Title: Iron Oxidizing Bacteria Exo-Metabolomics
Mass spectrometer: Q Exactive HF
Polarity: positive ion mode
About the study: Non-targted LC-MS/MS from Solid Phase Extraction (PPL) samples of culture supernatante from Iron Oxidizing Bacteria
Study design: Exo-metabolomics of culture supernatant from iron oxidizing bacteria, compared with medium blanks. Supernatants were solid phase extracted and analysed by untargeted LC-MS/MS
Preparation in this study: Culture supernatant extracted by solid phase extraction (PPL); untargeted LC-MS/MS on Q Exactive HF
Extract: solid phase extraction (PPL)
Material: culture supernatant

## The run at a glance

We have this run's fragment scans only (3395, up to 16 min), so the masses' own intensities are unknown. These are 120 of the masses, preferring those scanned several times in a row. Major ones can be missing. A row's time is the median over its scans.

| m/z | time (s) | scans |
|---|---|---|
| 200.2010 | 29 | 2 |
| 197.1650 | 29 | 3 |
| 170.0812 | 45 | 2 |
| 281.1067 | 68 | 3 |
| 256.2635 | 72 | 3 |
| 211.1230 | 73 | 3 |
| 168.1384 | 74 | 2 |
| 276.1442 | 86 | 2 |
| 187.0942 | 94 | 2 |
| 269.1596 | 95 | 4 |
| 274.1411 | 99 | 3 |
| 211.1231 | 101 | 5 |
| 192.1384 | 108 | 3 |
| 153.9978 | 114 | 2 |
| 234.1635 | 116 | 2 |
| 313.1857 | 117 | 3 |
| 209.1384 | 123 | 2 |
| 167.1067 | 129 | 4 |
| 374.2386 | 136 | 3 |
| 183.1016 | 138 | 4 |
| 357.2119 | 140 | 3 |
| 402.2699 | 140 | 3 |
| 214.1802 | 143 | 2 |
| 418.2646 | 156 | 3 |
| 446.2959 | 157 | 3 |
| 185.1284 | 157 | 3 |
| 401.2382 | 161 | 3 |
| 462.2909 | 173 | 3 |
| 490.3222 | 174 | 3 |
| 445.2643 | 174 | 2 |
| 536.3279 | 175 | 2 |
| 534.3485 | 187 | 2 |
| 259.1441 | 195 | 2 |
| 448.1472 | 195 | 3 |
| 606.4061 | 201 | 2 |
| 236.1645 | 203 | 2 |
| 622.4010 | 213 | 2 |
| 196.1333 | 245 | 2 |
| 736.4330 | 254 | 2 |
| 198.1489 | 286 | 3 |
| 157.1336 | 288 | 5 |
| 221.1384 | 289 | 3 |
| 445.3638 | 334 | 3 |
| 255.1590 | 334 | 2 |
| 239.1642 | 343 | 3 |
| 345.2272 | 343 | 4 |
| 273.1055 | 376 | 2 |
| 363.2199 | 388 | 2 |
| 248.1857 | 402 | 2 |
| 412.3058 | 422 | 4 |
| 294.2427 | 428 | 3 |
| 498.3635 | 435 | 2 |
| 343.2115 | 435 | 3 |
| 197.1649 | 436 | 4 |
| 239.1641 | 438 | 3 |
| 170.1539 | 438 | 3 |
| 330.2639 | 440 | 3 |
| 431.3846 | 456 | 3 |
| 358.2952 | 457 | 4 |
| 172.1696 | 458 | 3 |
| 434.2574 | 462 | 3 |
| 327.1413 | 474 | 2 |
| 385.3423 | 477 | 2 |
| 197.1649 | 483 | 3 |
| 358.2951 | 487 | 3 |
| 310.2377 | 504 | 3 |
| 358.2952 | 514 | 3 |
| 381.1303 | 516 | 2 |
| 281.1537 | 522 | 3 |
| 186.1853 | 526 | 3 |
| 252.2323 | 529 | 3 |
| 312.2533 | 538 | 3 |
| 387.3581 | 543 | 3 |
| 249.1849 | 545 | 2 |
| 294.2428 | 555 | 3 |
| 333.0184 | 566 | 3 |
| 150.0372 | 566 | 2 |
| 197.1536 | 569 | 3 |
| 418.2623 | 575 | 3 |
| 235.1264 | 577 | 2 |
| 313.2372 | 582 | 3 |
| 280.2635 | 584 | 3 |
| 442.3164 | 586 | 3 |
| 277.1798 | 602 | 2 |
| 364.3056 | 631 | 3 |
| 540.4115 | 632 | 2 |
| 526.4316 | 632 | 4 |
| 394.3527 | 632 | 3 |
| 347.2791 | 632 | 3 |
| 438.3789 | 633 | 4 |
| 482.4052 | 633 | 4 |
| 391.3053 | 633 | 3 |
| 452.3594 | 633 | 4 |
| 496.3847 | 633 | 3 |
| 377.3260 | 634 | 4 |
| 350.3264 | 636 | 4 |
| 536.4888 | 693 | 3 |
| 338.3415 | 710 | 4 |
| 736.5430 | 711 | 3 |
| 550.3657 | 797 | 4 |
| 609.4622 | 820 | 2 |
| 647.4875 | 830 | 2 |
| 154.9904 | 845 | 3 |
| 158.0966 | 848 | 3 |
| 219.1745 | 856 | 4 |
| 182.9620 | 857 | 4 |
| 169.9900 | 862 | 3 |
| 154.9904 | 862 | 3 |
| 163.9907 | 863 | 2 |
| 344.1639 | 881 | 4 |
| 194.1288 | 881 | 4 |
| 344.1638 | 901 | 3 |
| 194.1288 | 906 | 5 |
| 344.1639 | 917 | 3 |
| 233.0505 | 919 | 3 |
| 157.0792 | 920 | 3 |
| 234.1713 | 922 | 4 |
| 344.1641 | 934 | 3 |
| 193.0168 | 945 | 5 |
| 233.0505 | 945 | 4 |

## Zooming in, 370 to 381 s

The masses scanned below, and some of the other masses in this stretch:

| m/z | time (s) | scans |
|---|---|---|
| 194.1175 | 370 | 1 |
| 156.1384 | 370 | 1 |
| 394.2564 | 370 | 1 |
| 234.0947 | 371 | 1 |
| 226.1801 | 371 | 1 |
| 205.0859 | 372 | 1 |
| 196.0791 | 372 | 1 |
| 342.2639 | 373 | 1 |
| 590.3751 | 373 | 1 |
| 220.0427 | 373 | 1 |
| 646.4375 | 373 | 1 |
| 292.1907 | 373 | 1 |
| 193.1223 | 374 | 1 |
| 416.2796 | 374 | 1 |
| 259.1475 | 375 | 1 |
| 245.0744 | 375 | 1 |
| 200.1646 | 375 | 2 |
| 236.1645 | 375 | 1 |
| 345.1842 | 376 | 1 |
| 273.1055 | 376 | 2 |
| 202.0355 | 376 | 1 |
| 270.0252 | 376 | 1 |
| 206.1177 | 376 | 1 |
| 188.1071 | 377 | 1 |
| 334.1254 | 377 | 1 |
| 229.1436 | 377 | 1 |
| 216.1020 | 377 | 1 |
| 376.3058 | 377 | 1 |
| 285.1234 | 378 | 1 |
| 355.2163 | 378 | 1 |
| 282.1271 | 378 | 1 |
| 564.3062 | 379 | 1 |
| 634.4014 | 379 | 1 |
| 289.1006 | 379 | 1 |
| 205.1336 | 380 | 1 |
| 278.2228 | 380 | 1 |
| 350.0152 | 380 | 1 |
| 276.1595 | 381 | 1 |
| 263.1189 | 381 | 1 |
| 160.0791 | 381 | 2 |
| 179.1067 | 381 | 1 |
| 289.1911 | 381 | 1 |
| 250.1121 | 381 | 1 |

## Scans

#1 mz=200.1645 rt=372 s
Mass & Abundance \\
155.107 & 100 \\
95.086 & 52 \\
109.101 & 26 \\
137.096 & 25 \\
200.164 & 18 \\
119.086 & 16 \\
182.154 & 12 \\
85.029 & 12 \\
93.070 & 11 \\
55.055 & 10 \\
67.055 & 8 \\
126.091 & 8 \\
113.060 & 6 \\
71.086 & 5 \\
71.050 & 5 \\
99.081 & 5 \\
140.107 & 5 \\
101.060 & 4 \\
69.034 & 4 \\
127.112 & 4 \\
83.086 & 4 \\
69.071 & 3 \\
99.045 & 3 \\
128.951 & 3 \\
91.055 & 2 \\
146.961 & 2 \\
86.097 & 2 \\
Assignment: Composition C11H22NO2+; not identified further.
Annotated peaks:
55.055 C4H7+
67.055 C5H7+
71.050 C4H7O+
71.086 C5H11+
85.029 C4H5O2+
93.070 C7H9+
95.086 C7H11+
99.081 C6H11O+
101.060 C5H9O2+ (loss of C6H13N)
109.101 C8H13+ (loss of C3H9NO2)
113.060 C6H9O2+ (loss of C5H13N)
119.086 C9H11+
126.091 C7H12NO+ (loss of C4H10O)
137.096 C9H13O+
140.107 C8H14NO+ (loss of C3H8O)
155.107 C9H15O2+ (loss of C2H7N)
182.154 C11H20NO+ (loss of H2O)
200.164 C11H22NO2+ precursor

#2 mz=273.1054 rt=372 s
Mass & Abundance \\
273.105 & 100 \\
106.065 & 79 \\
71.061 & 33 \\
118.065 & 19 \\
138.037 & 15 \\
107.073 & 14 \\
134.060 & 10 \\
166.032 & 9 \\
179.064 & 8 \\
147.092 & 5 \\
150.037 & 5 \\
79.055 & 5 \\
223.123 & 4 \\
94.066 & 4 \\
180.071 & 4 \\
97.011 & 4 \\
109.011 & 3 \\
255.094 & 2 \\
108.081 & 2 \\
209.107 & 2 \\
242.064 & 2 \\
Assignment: Likely formula C15H16N2OS ([M+H]+, ion C15H17N2OS+).
Annotated peaks:
71.061 C3H7N2+
79.055 C6H7+
94.066 C6H8N+
97.011 C5H5S+
106.065 C7H8N+
107.073 C7H9N+•
118.065 C8H8N+
134.060 C8H8NO+
138.037 C7H8NS+
147.092 C9H11N2+
150.037 C8H8NS+
166.032 C8H8NOS+
179.064 C9H11N2S+ (loss of C6H6O)
223.123 C15H15N2+ (loss of H2OS)
273.105 C15H17N2OS+ precursor

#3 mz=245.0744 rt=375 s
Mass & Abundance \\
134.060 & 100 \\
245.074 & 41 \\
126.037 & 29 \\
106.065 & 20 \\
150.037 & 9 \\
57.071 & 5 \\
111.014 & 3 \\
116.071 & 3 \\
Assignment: Composition C13H13N2OS+; not identified further.
Annotated peaks:
106.065 C7H8N+
126.037 C6H8NS+
134.060 C8H8NO+
150.037 C8H8NS+ (loss of C5H5NO)
245.074 C13H13N2OS+ precursor

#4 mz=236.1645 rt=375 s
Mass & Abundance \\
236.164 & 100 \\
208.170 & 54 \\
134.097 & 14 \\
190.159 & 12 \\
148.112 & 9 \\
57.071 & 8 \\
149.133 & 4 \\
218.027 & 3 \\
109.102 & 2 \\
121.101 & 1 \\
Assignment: Likely formula C14H21NO2 ([M+H]+, ion C14H22NO2+). Class: Pyridines and derivatives.
Annotated peaks:
57.071 C4H9+
134.097 C9H12N+
148.112 C10H14N+ (loss of C4H8O2)
149.133 C11H17+ (loss of C3H5NO2)
190.159 C13H20N+ (loss of CH2O2)
208.170 C13H22NO+ (loss of CO)
236.164 C14H22NO2+ precursor

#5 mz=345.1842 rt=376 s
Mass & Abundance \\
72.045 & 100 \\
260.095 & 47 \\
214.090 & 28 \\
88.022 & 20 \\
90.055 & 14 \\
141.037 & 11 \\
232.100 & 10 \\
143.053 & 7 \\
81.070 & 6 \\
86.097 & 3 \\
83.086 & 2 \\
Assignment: Ion formula probably C16H29N2O4S+.
Annotated peaks:
72.045 C3H6NO+
81.070 C6H9+
88.022 C3H6NS+
90.055 C3H8NO2+
141.037 C7H9OS+
143.053 C7H11OS+
214.090 C10H16NO2S+
232.100 C10H18NO3S+
260.095 C11H18NO4S+ (loss of C5H11N)

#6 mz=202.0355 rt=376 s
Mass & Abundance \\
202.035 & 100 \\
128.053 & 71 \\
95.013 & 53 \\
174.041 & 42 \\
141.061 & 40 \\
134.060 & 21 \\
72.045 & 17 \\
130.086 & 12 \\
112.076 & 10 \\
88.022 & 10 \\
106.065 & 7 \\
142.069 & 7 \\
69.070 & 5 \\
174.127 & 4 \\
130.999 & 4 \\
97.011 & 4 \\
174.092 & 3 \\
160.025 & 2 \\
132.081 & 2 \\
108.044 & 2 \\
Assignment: Precursor loses CO to 174.041. Low-mass fragments fit 174.041 C6H8NO5+, 95.013 C5H3O2+, 72.045 C3H6NO+.

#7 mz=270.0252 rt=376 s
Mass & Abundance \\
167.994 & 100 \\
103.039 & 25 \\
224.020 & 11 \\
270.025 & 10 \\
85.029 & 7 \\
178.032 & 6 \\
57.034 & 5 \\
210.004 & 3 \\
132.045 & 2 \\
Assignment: Likely formula C11H11NO3S2 ([M+H]+, ion C11H12NO3S2+). Class: Benzothiazoles.
Ranked candidates for C11H11NO3S2 [M+H]+:
O=C(O)C(O)CCSc1nc2ccccc2s1 (in silico) 13%
4-(1,3-benzothiazol-2-ylsulfanyl)-3-hydroxybutanoic acid, O=C(O)CC(O)CSc1nc2ccccc2s1 11%
something else 76%
Annotated peaks:
57.034 C3H5O+
85.029 C4H5O2+
103.039 C4H7O3+
167.994 C7H6NS2+
178.032 C9H8NOS+ (loss of C2H4O2S)
224.020 C10H10NOS2+ (loss of CH2O2)
270.025 C11H12NO3S2+ precursor

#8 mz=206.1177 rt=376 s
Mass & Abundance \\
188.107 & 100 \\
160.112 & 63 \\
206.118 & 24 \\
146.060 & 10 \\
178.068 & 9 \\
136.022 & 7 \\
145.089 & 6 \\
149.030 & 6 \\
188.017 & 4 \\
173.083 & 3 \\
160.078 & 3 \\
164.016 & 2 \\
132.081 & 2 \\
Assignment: Likely formula C12H15NO2 ([M+H]+, ion C12H16NO2+).
Annotated peaks:
146.060 C9H8NO+ (loss of C3H8O)
160.112 C11H14N+ (loss of CH2O2)
188.107 C12H14NO+ (loss of H2O)
206.118 C12H16NO2+ precursor

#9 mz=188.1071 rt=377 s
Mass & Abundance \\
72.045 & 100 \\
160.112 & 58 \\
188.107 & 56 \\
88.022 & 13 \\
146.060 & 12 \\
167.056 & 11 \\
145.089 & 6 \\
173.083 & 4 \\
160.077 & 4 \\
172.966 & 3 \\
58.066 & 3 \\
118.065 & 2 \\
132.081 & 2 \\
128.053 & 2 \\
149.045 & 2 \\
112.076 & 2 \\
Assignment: Appears at about the same time as scan 8, and together they fit one molecule, C12H15NO2, as [M+H]+ there and [M+H-H2O]+ here. So this ion is probably C12H14NO+.
Annotated peaks:
72.045 C3H6NO+
146.060 C9H8NO+ (loss of C3H6)
160.112 C11H14N+ (loss of CO)
188.107 C12H14NO+ precursor

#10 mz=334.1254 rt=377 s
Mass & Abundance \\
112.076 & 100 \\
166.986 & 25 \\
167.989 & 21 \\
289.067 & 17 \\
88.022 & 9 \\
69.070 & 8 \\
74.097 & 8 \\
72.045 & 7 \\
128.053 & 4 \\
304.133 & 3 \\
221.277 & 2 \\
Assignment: Low-mass fragments fit 112.076 C6H10NO+, 74.097 C4H12N+, 72.045 C3H6NO+, 69.070 C5H9+. Formula candidates: C13H24N3O3S2+ 0.12.

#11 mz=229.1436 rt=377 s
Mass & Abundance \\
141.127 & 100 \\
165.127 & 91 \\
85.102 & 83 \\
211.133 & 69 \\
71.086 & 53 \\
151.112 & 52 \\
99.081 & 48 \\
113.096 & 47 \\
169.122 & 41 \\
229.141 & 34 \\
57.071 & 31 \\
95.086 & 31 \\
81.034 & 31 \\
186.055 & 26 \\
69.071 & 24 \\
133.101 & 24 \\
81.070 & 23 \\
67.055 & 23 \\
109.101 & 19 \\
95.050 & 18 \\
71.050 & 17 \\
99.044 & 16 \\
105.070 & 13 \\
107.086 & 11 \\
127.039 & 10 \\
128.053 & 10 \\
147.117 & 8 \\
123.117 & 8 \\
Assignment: Composition C12H21O4+; not identified further.
Annotated peaks:
57.071 C4H9+
67.055 C5H7+
69.071 C5H9+
71.050 C4H7O+
71.086 C5H11+
81.034 C5H5O+
81.070 C6H9+
85.102 C6H13+
95.050 C6H7O+
95.086 C7H11+
99.044 C5H7O2+
99.081 C6H11O+
105.070 C8H9+
107.086 C8H11+
109.101 C8H13+
113.096 C7H13O+
123.117 C9H15+
127.039 C6H7O3+
133.101 C10H13+
141.127 C9H17O+ (loss of C3H4O3)
147.117 C11H15+
151.112 C10H15O+ (loss of C2H6O3)
165.127 C11H17O+ (loss of CH2O2 + H2O)
169.122 C10H17O2+ (loss of C2H4O2)
211.133 C12H19O3+ (loss of H2O)

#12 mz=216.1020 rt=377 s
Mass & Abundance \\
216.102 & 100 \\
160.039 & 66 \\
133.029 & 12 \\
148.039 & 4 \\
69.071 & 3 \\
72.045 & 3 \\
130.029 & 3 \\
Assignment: Composition C13H14NO2+; not identified further. Class: Isoindoles and derivatives.
Ranked candidates:
2-pent-4-enylisoindole-1,3-dione, C=CCCCN1C(=O)c2ccccc2C1=O as [M+H]+ 14%
2-(piperidine-1-carbonyl)benzoic acid, O=C(O)c1ccccc1C(=O)N1CCCCC1 as [M+H-H2O]+ 12%
2-(3-methylbut-2-enyl)isoindole-1,3-dione, CC(C)=CCN1C(=O)c2ccccc2C1=O as [M+H]+ 3%
something else 71%
Annotated peaks:
69.071 C5H9+
72.045 C3H6NO+
133.029 C8H5O2+ (loss of C5H9N)
148.039 C8H6NO2+ (loss of C5H8)
160.039 C9H6NO2+ (loss of C4H8)
216.102 C13H14NO2+ precursor

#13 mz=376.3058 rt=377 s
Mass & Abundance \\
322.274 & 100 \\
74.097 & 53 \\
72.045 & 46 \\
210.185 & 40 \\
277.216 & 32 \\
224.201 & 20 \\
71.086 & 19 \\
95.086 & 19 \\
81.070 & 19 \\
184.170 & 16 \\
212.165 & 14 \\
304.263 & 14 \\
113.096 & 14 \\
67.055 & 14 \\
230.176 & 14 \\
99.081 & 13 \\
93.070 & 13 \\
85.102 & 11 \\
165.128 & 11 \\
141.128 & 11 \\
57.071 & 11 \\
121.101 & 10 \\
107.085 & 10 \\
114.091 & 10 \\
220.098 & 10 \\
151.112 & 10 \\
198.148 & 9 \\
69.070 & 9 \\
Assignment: Likely formula C20H41NO5 ([M+H]+, ion C20H42NO5+).
Annotated peaks:
57.071 C4H9+
67.055 C5H7+
69.070 C5H9+
71.086 C5H11+
72.045 C3H6NO+
74.097 C4H12N+
81.070 C6H9+
85.102 C6H13+
93.070 C7H9+
95.086 C7H11+
99.081 C6H11O+
107.085 C8H11+
113.096 C7H13O+
114.091 C6H12NO+
121.101 C9H13+
141.128 C9H17O+
151.112 C10H15O+
165.128 C11H17O+
184.170 C11H22NO+
230.176 C12H24NO3+
277.216 C18H29O2+
322.274 C20H36NO2+ (loss of 3 H2O)

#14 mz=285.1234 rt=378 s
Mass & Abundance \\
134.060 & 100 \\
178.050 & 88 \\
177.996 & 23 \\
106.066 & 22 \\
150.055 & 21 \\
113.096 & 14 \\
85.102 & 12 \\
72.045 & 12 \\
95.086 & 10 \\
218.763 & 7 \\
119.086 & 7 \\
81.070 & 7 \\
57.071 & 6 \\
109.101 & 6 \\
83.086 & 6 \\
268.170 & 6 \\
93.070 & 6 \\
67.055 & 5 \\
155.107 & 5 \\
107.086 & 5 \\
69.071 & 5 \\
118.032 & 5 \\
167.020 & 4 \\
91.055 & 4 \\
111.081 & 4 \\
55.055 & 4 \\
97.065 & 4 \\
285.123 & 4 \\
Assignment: Likely formula C16H16N2O3 ([M+H]+, ion C16H17N2O3+).
Annotated peaks:
57.071 C4H9+
67.055 C5H7+
69.071 C5H9+
72.045 C3H6NO+
81.070 C6H9+
83.086 C6H11+
93.070 C7H9+
95.086 C7H11+
106.066 C7H8N+
107.086 C8H11+
109.101 C8H13+
119.086 C9H11+
134.060 C8H8NO+
150.055 C8H8NO2+
178.050 C9H8NO3+
285.123 C16H17N2O3+ precursor

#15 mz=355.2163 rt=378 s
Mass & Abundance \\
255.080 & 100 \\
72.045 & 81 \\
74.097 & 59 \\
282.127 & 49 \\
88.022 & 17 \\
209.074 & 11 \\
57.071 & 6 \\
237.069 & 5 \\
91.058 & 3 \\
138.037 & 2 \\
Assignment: Low-mass fragments fit 74.097 C4H12N+, 72.045 C3H6NO+.

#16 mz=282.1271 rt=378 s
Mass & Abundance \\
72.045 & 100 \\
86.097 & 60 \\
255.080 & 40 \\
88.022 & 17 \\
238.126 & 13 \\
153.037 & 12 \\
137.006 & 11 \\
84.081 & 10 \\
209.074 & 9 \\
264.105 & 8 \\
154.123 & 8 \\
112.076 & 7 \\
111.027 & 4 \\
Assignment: Low-mass fragments fit 154.123 C9H16NO+, 112.076 C6H10NO+, 86.097 C5H12N+, 84.081 C5H10N+, 72.045 C3H6NO+. Possible markers: 86.097 (leucine or isoleucine immonium).

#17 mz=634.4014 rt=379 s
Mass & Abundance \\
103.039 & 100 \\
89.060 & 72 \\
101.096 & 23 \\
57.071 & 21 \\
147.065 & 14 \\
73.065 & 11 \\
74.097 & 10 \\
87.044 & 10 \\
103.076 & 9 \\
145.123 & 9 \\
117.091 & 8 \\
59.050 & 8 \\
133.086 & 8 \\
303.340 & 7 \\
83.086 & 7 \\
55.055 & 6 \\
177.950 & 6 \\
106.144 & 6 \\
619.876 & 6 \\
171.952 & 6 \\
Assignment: [M+NH4]+ of C28H56O14; best candidate, uncertain: CCCCOCCOCCOCCOCCOCCOCCOCCOCCOCCOCCOCCOCC(=O)O. Class: Carboxylic acids and derivatives.
Ranked candidates for C28H56O14 [M+NH4]+:
CCCCOCCOCCOCCOCCOCCOCCOCCOCCOCCOCCOCCOCC(=O)O 65%
something else 35%
Annotated peaks:
55.055 C4H7+
57.071 C4H9+
59.050 C3H7O+
73.065 C4H9O+
83.086 C6H11+
87.044 C4H7O2+
89.060 C4H9O2+
101.096 C6H13O+
103.039 C4H7O3+
103.076 C5H11O2+
117.091 C6H13O2+
133.086 C6H13O3+
145.123 C8H17O2+
147.065 C6H11O4+

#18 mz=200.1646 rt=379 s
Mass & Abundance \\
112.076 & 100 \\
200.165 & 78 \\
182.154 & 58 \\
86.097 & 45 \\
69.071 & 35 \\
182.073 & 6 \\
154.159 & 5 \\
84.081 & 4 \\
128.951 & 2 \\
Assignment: Likely formula C11H21NO2 ([M+H]+, ion C11H22NO2+). Class: Piperidines.
Annotated peaks:
69.071 C5H9+
84.081 C5H10N+
86.097 C5H12N+
112.076 C6H10NO+ (loss of C5H12O)
154.159 C10H20N+ (loss of CH2O2)
182.154 C11H20NO+ (loss of H2O)
200.165 C11H22NO2+ precursor

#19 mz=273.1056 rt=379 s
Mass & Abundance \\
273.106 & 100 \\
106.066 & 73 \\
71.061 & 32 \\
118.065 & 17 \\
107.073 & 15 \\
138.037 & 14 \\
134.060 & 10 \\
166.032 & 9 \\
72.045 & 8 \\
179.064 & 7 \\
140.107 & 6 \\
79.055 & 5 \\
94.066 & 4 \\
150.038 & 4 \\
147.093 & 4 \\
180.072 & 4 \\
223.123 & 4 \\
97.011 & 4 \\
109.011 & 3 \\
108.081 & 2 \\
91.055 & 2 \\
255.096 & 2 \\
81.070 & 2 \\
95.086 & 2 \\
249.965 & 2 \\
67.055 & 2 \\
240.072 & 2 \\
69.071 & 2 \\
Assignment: Likely formula C15H16N2OS ([M+H]+, ion C15H17N2OS+).
Annotated peaks:
71.061 C3H7N2+
72.045 C3H6NO+
79.055 C6H7+
94.066 C6H8N+
97.011 C5H5S+
106.066 C7H8N+
107.073 C7H9N+•
118.065 C8H8N+
134.060 C8H8NO+
138.037 C7H8NS+
150.038 C8H8NS+
166.032 C8H8NOS+
179.064 C9H11N2S+ (loss of C6H6O)
223.123 C15H15N2+ (loss of H2OS)
273.106 C15H17N2OS+ precursor

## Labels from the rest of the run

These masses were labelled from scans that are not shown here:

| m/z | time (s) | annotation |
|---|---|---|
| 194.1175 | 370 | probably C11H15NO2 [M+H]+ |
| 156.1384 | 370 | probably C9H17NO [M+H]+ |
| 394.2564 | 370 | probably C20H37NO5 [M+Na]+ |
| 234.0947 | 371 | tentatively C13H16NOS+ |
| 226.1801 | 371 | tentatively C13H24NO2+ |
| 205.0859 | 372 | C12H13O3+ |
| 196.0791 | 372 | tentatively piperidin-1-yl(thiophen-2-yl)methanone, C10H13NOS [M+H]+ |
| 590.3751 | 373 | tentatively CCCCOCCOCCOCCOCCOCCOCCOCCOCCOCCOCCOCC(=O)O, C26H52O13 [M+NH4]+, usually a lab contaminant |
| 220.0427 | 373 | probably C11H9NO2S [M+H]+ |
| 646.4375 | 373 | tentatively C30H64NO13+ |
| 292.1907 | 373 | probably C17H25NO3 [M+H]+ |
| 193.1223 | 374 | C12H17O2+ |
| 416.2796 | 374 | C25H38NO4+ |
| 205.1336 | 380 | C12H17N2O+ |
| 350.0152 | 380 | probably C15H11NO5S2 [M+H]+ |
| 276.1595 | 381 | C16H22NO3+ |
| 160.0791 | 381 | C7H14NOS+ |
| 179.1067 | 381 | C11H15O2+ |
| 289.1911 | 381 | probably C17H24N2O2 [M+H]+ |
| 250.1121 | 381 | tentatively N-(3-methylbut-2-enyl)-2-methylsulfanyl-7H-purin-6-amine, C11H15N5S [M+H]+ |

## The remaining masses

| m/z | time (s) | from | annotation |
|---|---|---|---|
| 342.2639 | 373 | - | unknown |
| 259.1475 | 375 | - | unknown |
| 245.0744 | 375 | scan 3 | C13H13N2OS+ |
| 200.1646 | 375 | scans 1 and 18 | probably C11H21NO2 [M+H]+ |
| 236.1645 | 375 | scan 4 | probably C14H21NO2 [M+H]+ |
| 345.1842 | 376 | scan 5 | tentatively C16H29N2O4S+ |
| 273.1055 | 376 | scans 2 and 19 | probably C15H16N2OS [M+H]+ |
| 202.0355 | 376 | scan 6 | unknown |
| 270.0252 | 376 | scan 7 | probably C11H11NO3S2 [M+H]+ |
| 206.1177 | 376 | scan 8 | probably C12H15NO2 [M+H]+ |
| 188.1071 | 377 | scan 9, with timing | probably [M+H-H2O]+ of the molecule that gives 206.1177 (C12H15NO2) |
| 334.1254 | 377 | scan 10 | unknown |
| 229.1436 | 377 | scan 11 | C12H21O4+ |
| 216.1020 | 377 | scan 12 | C13H14NO2+ |
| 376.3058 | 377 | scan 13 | probably C20H41NO5 [M+H]+ |
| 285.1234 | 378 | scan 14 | probably C16H16N2O3 [M+H]+ |
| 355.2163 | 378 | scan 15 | unknown |
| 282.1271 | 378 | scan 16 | unknown |
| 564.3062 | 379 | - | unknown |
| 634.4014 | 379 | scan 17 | tentatively CCCCOCCOCCOCCOCCOCCOCCOCCOCCOCCOCCOCCOCC(=O)O, C28H56O14 [M+NH4]+, usually a lab contaminant |
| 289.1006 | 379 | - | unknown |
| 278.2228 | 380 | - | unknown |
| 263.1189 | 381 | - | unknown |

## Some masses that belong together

- At 376 s, 2 masses probably come from one molecule, C12H15NO2: 206.1177 [M+H]+ and 188.1071 [M+H-H2O]+.